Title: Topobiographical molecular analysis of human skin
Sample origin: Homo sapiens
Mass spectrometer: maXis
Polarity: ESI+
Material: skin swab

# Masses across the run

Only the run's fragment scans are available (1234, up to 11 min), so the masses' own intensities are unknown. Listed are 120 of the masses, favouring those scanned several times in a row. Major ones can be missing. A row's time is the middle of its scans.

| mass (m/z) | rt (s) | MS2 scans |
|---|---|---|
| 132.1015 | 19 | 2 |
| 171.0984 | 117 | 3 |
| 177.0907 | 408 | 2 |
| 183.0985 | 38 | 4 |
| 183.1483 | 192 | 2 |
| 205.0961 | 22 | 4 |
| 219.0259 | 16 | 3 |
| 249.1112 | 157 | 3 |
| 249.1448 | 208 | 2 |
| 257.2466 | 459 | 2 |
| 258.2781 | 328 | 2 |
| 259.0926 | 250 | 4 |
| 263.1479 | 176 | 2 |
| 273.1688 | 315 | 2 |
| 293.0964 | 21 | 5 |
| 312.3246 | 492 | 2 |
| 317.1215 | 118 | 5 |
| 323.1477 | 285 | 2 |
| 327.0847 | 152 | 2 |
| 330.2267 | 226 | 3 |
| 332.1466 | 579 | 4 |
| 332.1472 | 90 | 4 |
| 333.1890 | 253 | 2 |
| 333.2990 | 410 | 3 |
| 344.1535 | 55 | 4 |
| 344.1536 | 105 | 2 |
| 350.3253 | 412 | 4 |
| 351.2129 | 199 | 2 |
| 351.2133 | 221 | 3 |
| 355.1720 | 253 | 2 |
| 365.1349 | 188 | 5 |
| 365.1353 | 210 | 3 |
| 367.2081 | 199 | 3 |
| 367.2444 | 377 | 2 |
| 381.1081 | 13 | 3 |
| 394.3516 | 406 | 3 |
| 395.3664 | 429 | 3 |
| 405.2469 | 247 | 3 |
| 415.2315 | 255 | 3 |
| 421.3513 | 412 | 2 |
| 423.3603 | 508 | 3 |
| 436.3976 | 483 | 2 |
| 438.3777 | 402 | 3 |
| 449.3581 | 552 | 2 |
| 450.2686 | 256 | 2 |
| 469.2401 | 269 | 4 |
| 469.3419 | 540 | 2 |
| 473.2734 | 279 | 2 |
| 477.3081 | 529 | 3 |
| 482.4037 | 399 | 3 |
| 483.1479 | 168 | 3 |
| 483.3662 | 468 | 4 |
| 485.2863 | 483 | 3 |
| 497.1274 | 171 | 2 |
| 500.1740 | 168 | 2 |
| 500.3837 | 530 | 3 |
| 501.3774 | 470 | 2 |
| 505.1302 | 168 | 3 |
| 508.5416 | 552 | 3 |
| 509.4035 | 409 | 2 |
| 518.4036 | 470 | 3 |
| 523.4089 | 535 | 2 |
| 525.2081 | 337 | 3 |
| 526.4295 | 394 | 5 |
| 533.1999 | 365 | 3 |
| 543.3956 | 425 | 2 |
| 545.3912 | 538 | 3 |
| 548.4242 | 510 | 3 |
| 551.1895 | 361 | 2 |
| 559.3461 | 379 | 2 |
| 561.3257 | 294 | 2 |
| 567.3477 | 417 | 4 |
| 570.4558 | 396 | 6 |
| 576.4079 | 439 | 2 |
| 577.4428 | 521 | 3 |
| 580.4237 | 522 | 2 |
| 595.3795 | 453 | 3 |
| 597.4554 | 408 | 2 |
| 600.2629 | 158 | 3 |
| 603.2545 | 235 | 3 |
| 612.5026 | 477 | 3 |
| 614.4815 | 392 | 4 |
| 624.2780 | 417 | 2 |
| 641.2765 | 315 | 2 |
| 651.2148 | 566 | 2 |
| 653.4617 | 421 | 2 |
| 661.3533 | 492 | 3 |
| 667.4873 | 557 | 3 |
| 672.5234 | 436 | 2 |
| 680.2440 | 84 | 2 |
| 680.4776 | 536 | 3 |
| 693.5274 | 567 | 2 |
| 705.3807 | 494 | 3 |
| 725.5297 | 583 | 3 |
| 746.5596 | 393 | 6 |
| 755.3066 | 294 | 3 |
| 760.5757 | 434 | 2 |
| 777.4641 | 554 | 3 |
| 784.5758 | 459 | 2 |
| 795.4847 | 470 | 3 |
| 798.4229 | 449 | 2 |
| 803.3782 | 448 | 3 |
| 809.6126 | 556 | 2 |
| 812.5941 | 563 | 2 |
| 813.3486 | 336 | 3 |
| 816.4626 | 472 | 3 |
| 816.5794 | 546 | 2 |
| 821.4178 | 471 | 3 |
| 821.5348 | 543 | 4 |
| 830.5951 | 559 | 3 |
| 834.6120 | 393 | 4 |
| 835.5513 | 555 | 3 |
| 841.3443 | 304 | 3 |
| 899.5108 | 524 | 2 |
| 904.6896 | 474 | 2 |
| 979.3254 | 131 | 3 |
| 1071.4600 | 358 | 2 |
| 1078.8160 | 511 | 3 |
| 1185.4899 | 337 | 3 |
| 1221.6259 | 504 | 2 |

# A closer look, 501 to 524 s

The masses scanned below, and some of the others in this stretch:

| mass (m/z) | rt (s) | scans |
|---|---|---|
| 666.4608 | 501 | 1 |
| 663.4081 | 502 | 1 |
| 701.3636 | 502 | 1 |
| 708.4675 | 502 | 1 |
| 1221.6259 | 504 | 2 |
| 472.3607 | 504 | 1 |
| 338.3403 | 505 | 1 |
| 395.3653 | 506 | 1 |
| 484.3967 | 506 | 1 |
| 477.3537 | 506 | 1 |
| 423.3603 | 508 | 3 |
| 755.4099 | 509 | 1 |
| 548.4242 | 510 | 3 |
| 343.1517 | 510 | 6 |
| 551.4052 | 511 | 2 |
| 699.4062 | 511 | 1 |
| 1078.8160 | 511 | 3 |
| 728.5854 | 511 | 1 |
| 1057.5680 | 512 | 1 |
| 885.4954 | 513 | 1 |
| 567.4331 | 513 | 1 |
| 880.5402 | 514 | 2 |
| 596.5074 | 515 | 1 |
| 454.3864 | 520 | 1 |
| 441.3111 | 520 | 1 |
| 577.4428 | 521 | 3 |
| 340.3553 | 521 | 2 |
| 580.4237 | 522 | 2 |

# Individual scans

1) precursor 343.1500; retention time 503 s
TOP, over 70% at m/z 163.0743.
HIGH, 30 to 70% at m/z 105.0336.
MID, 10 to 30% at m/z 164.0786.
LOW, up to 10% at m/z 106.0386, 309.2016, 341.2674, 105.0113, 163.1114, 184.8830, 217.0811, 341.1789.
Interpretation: [M+H]+ of C20H22O5; a weak lead is Di(propylene glycol) dibenzoate, CC(COCC(C)OC(=O)c1ccccc1)OC(=O)c1ccccc1 or something close to it. This scan alone may not settle the call. Estimated probability 0.65.
Assigned peaks: 105.0336: C7H5O+; 163.0743: C10H11O2+; 163.1114: C11H15O+
Structure candidates for C20H22O5 [M+H]+, most likely first: Di(propylene glycol) dibenzoate, CC(COCC(C)OC(=O)c1ccccc1)OC(=O)c1ccccc1 (0.38); 3-(3-benzoyloxypropoxy)propyl benzoate, O=C(OCCCOCCCOC(=O)c1ccccc1)c1ccccc1 (0.09); 2-(2-benzoyloxypropoxy)propyl benzoate, CC(COC(=O)c1ccccc1)OCC(C)OC(=O)c1ccccc1 (0.06); something else (0.47)

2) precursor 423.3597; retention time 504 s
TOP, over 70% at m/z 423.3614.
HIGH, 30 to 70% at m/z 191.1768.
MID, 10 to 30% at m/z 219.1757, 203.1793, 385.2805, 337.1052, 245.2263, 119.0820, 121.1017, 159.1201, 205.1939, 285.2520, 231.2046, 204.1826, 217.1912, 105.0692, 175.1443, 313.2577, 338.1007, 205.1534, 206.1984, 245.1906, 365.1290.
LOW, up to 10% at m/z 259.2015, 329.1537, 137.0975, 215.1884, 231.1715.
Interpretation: Best ion formula, uncertain: C30H47O+. This scan alone may not settle the call.

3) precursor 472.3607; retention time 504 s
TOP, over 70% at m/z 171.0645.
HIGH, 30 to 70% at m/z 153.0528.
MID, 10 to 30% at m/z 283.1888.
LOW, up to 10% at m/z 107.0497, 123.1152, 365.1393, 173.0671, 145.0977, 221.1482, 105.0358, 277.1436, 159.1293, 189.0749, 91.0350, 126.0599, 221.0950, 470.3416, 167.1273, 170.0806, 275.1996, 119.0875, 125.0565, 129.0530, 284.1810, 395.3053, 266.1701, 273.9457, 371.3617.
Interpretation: Ion C26H50NO6+, likely [M+NH4]+ of C26H46O6; structure open. This scan alone may not settle the call. Estimated probability 0.81.
Assigned peaks: 107.0497: C7H7O+; 123.1152: C9H15+; 129.0530: C6H9O3+; 153.0528: C8H9O3+; 170.0806: C8H12NO3+; 171.0645: C8H11O4+; 189.0749: C8H13O5+; 283.1888: C16H27O4+; 284.1810: C15H26NO4+

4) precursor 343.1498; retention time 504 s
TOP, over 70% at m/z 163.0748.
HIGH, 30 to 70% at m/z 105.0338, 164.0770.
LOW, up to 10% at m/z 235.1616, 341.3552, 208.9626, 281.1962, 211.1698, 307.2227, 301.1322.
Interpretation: [M+H]+ of C20H22O5; a weak lead is Di(propylene glycol) dibenzoate, CC(COCC(C)OC(=O)c1ccccc1)OC(=O)c1ccccc1 or something close to it. This scan alone may not settle the call. Estimated probability 0.65.
Assigned peaks: 105.0338: C7H5O+; 163.0748: C10H11O2+
Structure candidates for C20H22O5 [M+H]+, most likely first: Di(propylene glycol) dibenzoate, CC(COCC(C)OC(=O)c1ccccc1)OC(=O)c1ccccc1 (0.38); 3-(3-benzoyloxypropoxy)propyl benzoate, O=C(OCCCOCCCOC(=O)c1ccccc1)c1ccccc1 (0.09); 2-(2-benzoyloxypropoxy)propyl benzoate, CC(COC(=O)c1ccccc1)OCC(C)OC(=O)c1ccccc1 (0.06); something else (0.47)

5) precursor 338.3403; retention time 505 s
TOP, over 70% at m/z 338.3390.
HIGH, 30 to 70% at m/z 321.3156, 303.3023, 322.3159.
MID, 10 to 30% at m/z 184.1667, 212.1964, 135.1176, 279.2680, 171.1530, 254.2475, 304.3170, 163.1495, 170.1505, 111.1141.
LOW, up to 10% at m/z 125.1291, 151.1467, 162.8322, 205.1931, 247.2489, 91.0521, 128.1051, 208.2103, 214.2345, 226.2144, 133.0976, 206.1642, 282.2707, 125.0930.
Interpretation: Tentatively the lipid FA 22:1 amide (C22H43NO, [M+H]+).

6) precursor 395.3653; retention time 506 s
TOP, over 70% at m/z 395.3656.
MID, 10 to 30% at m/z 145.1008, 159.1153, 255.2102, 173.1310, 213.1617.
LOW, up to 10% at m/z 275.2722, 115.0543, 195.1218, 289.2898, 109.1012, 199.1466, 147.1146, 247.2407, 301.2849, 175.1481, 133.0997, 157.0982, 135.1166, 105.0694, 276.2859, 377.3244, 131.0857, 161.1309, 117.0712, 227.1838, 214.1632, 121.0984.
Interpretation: Best ion formula, uncertain: C29H47+. Estimated probability 0.85. Class: Steroids and steroid derivatives. This scan alone may not settle the call.
Assigned peaks: 105.0694: C8H9+; 109.1012: C8H13+; 115.0543: C9H7+; 131.0857: C10H11+; 133.0997: C10H13+; 135.1166: C10H15+; 145.1008: C11H13+; 147.1146: C11H15+; 159.1153: C12H15+; 161.1309: C12H17+; 173.1310: C13H17+; 175.1481: C13H19+; 199.1466: C15H19+; 213.1617: C16H21+; 247.2407: C18H31+; 255.2102: C19H27+; 275.2722: C20H35+; 289.2898: C21H37+; 301.2849: C22H37+ (loss of C7H10); 395.3656: precursor

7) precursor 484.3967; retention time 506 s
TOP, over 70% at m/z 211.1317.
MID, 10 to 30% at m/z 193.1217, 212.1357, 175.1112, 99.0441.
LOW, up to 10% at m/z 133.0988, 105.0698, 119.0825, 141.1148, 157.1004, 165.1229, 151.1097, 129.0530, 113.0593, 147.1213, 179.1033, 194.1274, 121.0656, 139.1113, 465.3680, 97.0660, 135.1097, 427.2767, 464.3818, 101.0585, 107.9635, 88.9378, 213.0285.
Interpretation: Best ion formula, uncertain: C28H54NO5+. Estimated probability 0.69.
Assigned peaks: 99.0441: C5H7O2+; 105.0698: C8H9+; 113.0593: C6H9O2+; 129.0530: C6H9O3+; 133.0988: C10H13+; 151.1097: C10H15O+; 157.1004: C12H13+; 175.1112: C12H15O+; 193.1217: C12H17O2+; 211.1317: C12H19O3+

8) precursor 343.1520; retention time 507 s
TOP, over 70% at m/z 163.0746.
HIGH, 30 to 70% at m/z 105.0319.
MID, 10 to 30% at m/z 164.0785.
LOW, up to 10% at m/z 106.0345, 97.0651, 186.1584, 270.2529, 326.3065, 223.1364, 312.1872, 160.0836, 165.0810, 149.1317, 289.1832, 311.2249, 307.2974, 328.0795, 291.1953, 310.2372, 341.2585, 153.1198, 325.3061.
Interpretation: [M+H]+ of C20H22O5; best candidate, uncertain: Di(propylene glycol) dibenzoate, CC(COCC(C)OC(=O)c1ccccc1)OC(=O)c1ccccc1. This scan alone may not settle the call. Estimated probability 0.52.
Assigned peaks: 97.0651: C6H9O+; 105.0319: C7H5O+; 149.1317: C11H17+; 163.0746: C10H11O2+
Structure candidates for C20H22O5 [M+H]+, most likely first: Di(propylene glycol) dibenzoate, CC(COCC(C)OC(=O)c1ccccc1)OC(=O)c1ccccc1 (0.52); 2-(2-benzoyloxypropoxy)propyl benzoate, CC(COC(=O)c1ccccc1)OCC(C)OC(=O)c1ccccc1 (0.05); 3-(3-benzoyloxypropoxy)propyl benzoate, O=C(OCCCOCCCOC(=O)c1ccccc1)c1ccccc1 (0.03); something else (0.40)

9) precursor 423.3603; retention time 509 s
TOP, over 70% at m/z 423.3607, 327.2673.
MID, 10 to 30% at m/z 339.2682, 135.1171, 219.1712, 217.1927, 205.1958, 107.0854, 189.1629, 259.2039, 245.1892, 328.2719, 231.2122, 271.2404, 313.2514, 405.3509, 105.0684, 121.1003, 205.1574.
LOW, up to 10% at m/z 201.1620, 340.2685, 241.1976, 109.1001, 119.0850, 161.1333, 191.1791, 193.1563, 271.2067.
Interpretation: Ion C30H47O+, likely [M+H]+ of C30H46O; structure open. Estimated probability 0.82.
Assigned peaks: 105.0684: C8H9+; 107.0854: C8H11+; 109.1001: C8H13+; 119.0850: C9H11+; 121.1003: C9H13+; 135.1171: C10H15+; 161.1333: C12H17+; 189.1629: C14H21+; 191.1791: C14H23+; 193.1563: C13H21O+; 201.1620: C15H21+; 205.1574: C14H21O+; 205.1958: C15H25+; 217.1927: C16H25+; 219.1712: C15H23O+; 245.1892: C17H25O+; 259.2039: C18H27O+; 271.2067: C19H27O+; 271.2404: C20H31+; 313.2514: C22H33O+; 327.2673: C23H35O+ (loss of C7H12); 339.2682: C24H35O+ (loss of C6H12); 405.3509: C30H45+ (loss of H2O); 423.3607: precursor

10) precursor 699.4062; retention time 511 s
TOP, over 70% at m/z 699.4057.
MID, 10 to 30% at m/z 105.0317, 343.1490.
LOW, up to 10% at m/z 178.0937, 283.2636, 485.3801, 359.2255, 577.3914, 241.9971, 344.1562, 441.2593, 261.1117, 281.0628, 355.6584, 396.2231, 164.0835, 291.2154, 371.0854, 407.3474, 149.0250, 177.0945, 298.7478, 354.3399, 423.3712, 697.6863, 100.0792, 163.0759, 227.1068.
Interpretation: Best ion formula, uncertain: C38H60NaO10+. Another ion of the same compound would help confirm this. Estimated probability 0.67.
Assigned peaks: 163.0759: C10H11O2+; 227.1068: C15H15O2+; 261.1117: C15H17O4+; 283.2636: C18H35O2+; 291.2154: C15H31O5+; 699.4057: precursor

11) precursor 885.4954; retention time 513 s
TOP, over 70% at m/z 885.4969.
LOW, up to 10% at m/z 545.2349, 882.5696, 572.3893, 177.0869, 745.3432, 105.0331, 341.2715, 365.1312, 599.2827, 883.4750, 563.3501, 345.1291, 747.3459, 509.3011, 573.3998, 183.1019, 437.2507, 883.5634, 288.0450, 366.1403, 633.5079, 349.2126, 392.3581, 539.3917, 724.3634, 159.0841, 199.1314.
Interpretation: Ion C47H74NaO14+, likely [M+Na]+ of C47H74O14; structure open. Another ion of the same compound would help confirm this. Estimated probability 0.76.
Assigned peaks: 105.0331: C7H5O+; 177.0869: C9H14NaO2+; 183.1019: C10H15O3+; 509.3011: C26H46NaO8+; 745.3432: C37H54NaO14+; 885.4969: precursor

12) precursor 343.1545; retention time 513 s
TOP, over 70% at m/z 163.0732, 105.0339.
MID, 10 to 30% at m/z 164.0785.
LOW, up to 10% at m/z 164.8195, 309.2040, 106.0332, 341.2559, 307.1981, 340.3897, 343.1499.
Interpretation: [M+H]+ of C20H22O5; a weak lead is Di(propylene glycol) dibenzoate, CC(COCC(C)OC(=O)c1ccccc1)OC(=O)c1ccccc1 or something close to it. This scan alone may not settle the call. Estimated probability 0.61.
Assigned peaks: 105.0339: C7H5O+; 163.0732: C10H11O2+; 343.1499: precursor
Structure candidates for C20H22O5 [M+H]+, most likely first: Di(propylene glycol) dibenzoate, CC(COCC(C)OC(=O)c1ccccc1)OC(=O)c1ccccc1 (0.46); 3-(3-benzoyloxypropoxy)propyl benzoate, O=C(OCCCOCCCOC(=O)c1ccccc1)c1ccccc1 (0.09); 2-(2-benzoyloxypropoxy)propyl benzoate, CC(COC(=O)c1ccccc1)OCC(C)OC(=O)c1ccccc1 (0.07); something else (0.38)

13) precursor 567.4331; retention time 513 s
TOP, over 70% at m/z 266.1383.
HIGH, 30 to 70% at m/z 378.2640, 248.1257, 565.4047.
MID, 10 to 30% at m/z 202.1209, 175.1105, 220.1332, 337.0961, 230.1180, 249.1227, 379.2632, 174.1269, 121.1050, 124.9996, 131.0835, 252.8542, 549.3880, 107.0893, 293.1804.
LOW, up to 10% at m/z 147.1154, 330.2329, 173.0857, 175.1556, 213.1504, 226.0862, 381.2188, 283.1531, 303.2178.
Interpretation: Best ion formula, uncertain: C32H59N2O6+. This scan alone may not settle the call. Estimated probability 0.71.
Assigned peaks: 131.0835: C10H11+; 147.1154: C11H15+; 174.1269: C12H16N+; 175.1105: C12H15O+; 202.1209: C13H16NO+; 220.1332: C13H18NO2+; 226.0862: C14H12NO2+; 230.1180: C14H16NO2+; 248.1257: C14H18NO3+; 249.1227: C13H17N2O3+; 266.1383: C14H20NO4+; 283.1531: C15H23O5+; 378.2640: C22H36NO4+

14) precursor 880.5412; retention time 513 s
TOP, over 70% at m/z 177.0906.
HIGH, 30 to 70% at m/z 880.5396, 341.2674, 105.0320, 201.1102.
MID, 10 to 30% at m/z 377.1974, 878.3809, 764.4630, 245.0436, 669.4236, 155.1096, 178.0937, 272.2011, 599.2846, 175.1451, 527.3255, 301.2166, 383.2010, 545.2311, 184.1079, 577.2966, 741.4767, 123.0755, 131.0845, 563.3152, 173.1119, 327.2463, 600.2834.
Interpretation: Appears at about the same time as scan 11, and together they fit one molecule, C47H74O14, as [M+Na]+ there and [M+NH4]+ here. So this ion is probably C47H78NO14+.
Assigned peaks: 105.0320: C7H5O+; 131.0845: C10H11+; 175.1451: C13H19+; 177.0906: C11H13O2+; 201.1102: C10H17O4+; 245.0436: C13H9O5+; 272.2011: C18H26NO+; 301.2166: C20H29O2+; 341.2674: C20H37O4+; 563.3152: C31H47O9+; 577.2966: C31H45O10+; 741.4767: C40H69O12+; 764.4630: C45H66NO9+; 880.5396: precursor

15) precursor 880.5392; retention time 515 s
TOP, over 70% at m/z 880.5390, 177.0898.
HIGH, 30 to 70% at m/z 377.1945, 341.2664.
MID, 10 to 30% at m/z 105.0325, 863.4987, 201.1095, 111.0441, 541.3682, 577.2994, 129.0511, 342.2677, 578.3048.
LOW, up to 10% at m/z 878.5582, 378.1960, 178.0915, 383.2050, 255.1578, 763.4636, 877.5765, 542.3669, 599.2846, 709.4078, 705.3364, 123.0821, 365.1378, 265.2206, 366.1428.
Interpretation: Appears at about the same time as scan 11, and together they fit one molecule, C47H74O14, as [M+Na]+ there and [M+NH4]+ here. The ion is then C47H78NO14+.
Assigned peaks: 105.0325: C7H5O+; 111.0441: C6H7O2+; 177.0898: C11H13O2+; 201.1095: C10H17O4+; 255.1578: C14H23O4+; 341.2664: C20H37O4+; 377.1945: C21H29O6+; 383.2050: C20H31O7+; 541.3682: C30H53O8+; 542.3669: C29H52NO8+; 577.2994: C31H45O10+; 709.4078: C38H61O12+; 763.4636: C42H67O12+; 880.5390: precursor

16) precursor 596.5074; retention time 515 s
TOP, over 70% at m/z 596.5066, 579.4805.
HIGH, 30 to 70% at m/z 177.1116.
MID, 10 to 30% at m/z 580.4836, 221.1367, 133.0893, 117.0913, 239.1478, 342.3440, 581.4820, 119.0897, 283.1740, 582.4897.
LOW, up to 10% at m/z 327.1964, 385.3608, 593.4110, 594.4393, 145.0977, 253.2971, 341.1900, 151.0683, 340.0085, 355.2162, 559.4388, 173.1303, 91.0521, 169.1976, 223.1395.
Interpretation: Ion C32H70NO8+, likely [M+NH4]+ of C32H66O8; structure open. This scan alone may not settle the call. Estimated probability 0.89.
Assigned peaks: 91.0521: C7H7+; 117.0913: C6H13O2+; 173.1303: C13H17+; 239.1478: C10H23O6+; 283.1740: C12H27O7+; 579.4805: C32H67O8+ (loss of NH3); 596.5066: precursor
Structure candidates for C32H66O8 [M+NH4]+, most likely first: CCCCCCCCCCCCCCCCCCOCCOCCOCCOCCOCCOCCOCCO (0.38); something else (0.62)

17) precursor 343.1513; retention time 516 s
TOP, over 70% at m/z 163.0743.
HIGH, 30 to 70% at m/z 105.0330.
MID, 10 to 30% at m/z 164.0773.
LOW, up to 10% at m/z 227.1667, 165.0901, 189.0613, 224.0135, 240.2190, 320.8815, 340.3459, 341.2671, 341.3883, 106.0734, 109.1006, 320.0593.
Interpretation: [M+H]+ of C20H22O5; best candidate, uncertain: Di(propylene glycol) dibenzoate, CC(COCC(C)OC(=O)c1ccccc1)OC(=O)c1ccccc1. This scan alone may not settle the call. Estimated probability 0.57.
Assigned peaks: 105.0330: C7H5O+; 109.1006: C8H13+; 163.0743: C10H11O2+; 165.0901: C10H13O2+
Structure candidates for C20H22O5 [M+H]+, most likely first: Di(propylene glycol) dibenzoate, CC(COCC(C)OC(=O)c1ccccc1)OC(=O)c1ccccc1 (0.57); 3-(3-benzoyloxypropoxy)propyl benzoate, O=C(OCCCOCCCOC(=O)c1ccccc1)c1ccccc1 (0.10); 2-(2-benzoyloxypropoxy)propyl benzoate, CC(COC(=O)c1ccccc1)OCC(C)OC(=O)c1ccccc1 (0.08); 3-(2-benzoyloxypropoxy)propyl benzoate, CC(COCCCOC(=O)c1ccccc1)OC(=O)c1ccccc1 (0.03); something else (0.22)

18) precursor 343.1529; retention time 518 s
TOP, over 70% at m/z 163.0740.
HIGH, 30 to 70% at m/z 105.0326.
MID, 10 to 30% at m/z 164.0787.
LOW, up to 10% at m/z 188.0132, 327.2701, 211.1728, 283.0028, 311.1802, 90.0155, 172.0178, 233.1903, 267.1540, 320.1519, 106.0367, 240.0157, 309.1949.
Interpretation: [M+H]+ of C20H22O5; a weak lead is Di(propylene glycol) dibenzoate, CC(COCC(C)OC(=O)c1ccccc1)OC(=O)c1ccccc1 or something close to it. This scan alone may not settle the call. Estimated probability 0.70.
Assigned peaks: 105.0326: C7H5O+; 163.0740: C10H11O2+
Structure candidates for C20H22O5 [M+H]+, most likely first: Di(propylene glycol) dibenzoate, CC(COCC(C)OC(=O)c1ccccc1)OC(=O)c1ccccc1 (0.46); 3-(3-benzoyloxypropoxy)propyl benzoate, O=C(OCCCOCCCOC(=O)c1ccccc1)c1ccccc1 (0.10); 2-(2-benzoyloxypropoxy)propyl benzoate, CC(COC(=O)c1ccccc1)OCC(C)OC(=O)c1ccccc1 (0.08); something else (0.36)

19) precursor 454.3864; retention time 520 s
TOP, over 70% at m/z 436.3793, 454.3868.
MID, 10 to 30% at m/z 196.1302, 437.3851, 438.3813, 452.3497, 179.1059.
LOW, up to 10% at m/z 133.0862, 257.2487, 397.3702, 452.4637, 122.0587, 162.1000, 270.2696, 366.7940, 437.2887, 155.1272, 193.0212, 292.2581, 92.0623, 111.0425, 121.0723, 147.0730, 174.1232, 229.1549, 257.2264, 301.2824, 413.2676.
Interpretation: Best ion formula, uncertain: C27H52NO4+. This scan alone may not settle the call. Estimated probability 0.70.
Assigned peaks: 111.0425: C6H7O2+; 122.0587: C7H8NO+; 179.1059: C11H15O2+; 196.1302: C11H18NO2+; 229.1549: C16H21O+; 257.2487: C16H33O2+; 436.3793: C27H50NO3+ (loss of H2O); 454.3868: precursor

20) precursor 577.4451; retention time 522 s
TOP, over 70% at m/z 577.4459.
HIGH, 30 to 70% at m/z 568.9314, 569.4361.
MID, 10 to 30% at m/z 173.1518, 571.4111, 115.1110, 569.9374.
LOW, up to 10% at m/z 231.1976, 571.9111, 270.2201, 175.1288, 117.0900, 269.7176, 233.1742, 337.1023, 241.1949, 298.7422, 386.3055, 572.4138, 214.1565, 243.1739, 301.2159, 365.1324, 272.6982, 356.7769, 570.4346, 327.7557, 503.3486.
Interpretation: Best ion formula, uncertain: C35H61O6+. Another ion of the same compound would help confirm this.

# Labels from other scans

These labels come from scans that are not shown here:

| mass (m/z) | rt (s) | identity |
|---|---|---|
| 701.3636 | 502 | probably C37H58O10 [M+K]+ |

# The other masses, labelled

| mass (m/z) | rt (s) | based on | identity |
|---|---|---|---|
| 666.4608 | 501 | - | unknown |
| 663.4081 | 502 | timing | probably [M+H]+ of the molecule that gives 701.3636 (C37H58O10) |
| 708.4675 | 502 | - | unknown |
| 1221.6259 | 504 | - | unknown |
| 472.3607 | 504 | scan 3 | probably C26H46O6 [M+NH4]+ |
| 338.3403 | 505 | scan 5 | tentatively FA 22:1 amide, C22H43NO [M+H]+, usually a lab contaminant |
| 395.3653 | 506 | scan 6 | tentatively C29H47+ |
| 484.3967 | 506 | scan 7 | tentatively C28H54NO5+ |
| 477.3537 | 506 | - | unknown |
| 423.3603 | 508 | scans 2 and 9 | probably C30H46O [M+H]+ |
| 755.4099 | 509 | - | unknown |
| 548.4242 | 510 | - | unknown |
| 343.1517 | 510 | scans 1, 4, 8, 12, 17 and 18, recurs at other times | tentatively Di(propylene glycol) dibenzoate or an isomer, C20H22O5 [M+H]+, usually a lab contaminant (perhaps background, or a peak's tail) |
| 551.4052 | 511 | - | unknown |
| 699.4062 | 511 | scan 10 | tentatively C38H60NaO10+ |
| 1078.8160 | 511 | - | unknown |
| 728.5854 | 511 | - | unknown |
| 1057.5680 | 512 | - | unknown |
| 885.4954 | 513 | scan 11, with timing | probably [M+Na]+ of the molecule that gives 880.5402 (C47H74O14) |
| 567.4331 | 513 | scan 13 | tentatively C32H59N2O6+ |
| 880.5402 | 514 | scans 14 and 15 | probably C47H74O14 [M+NH4]+ |
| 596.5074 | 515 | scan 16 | probably C32H66O8 [M+NH4]+ |
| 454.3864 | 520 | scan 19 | tentatively C27H52NO4+ |
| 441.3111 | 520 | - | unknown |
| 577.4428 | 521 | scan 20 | tentatively C35H61O6+ |
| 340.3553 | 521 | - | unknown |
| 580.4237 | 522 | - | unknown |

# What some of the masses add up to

- At 502 s, 2 masses probably come from one molecule, C37H58O10: 701.3636 [M+K]+ and 663.4081 [M+H]+.
- At 514 s, 2 masses probably come from one molecule, C47H74O14: 880.5402 [M+NH4]+ and 885.4954 [M+Na]+.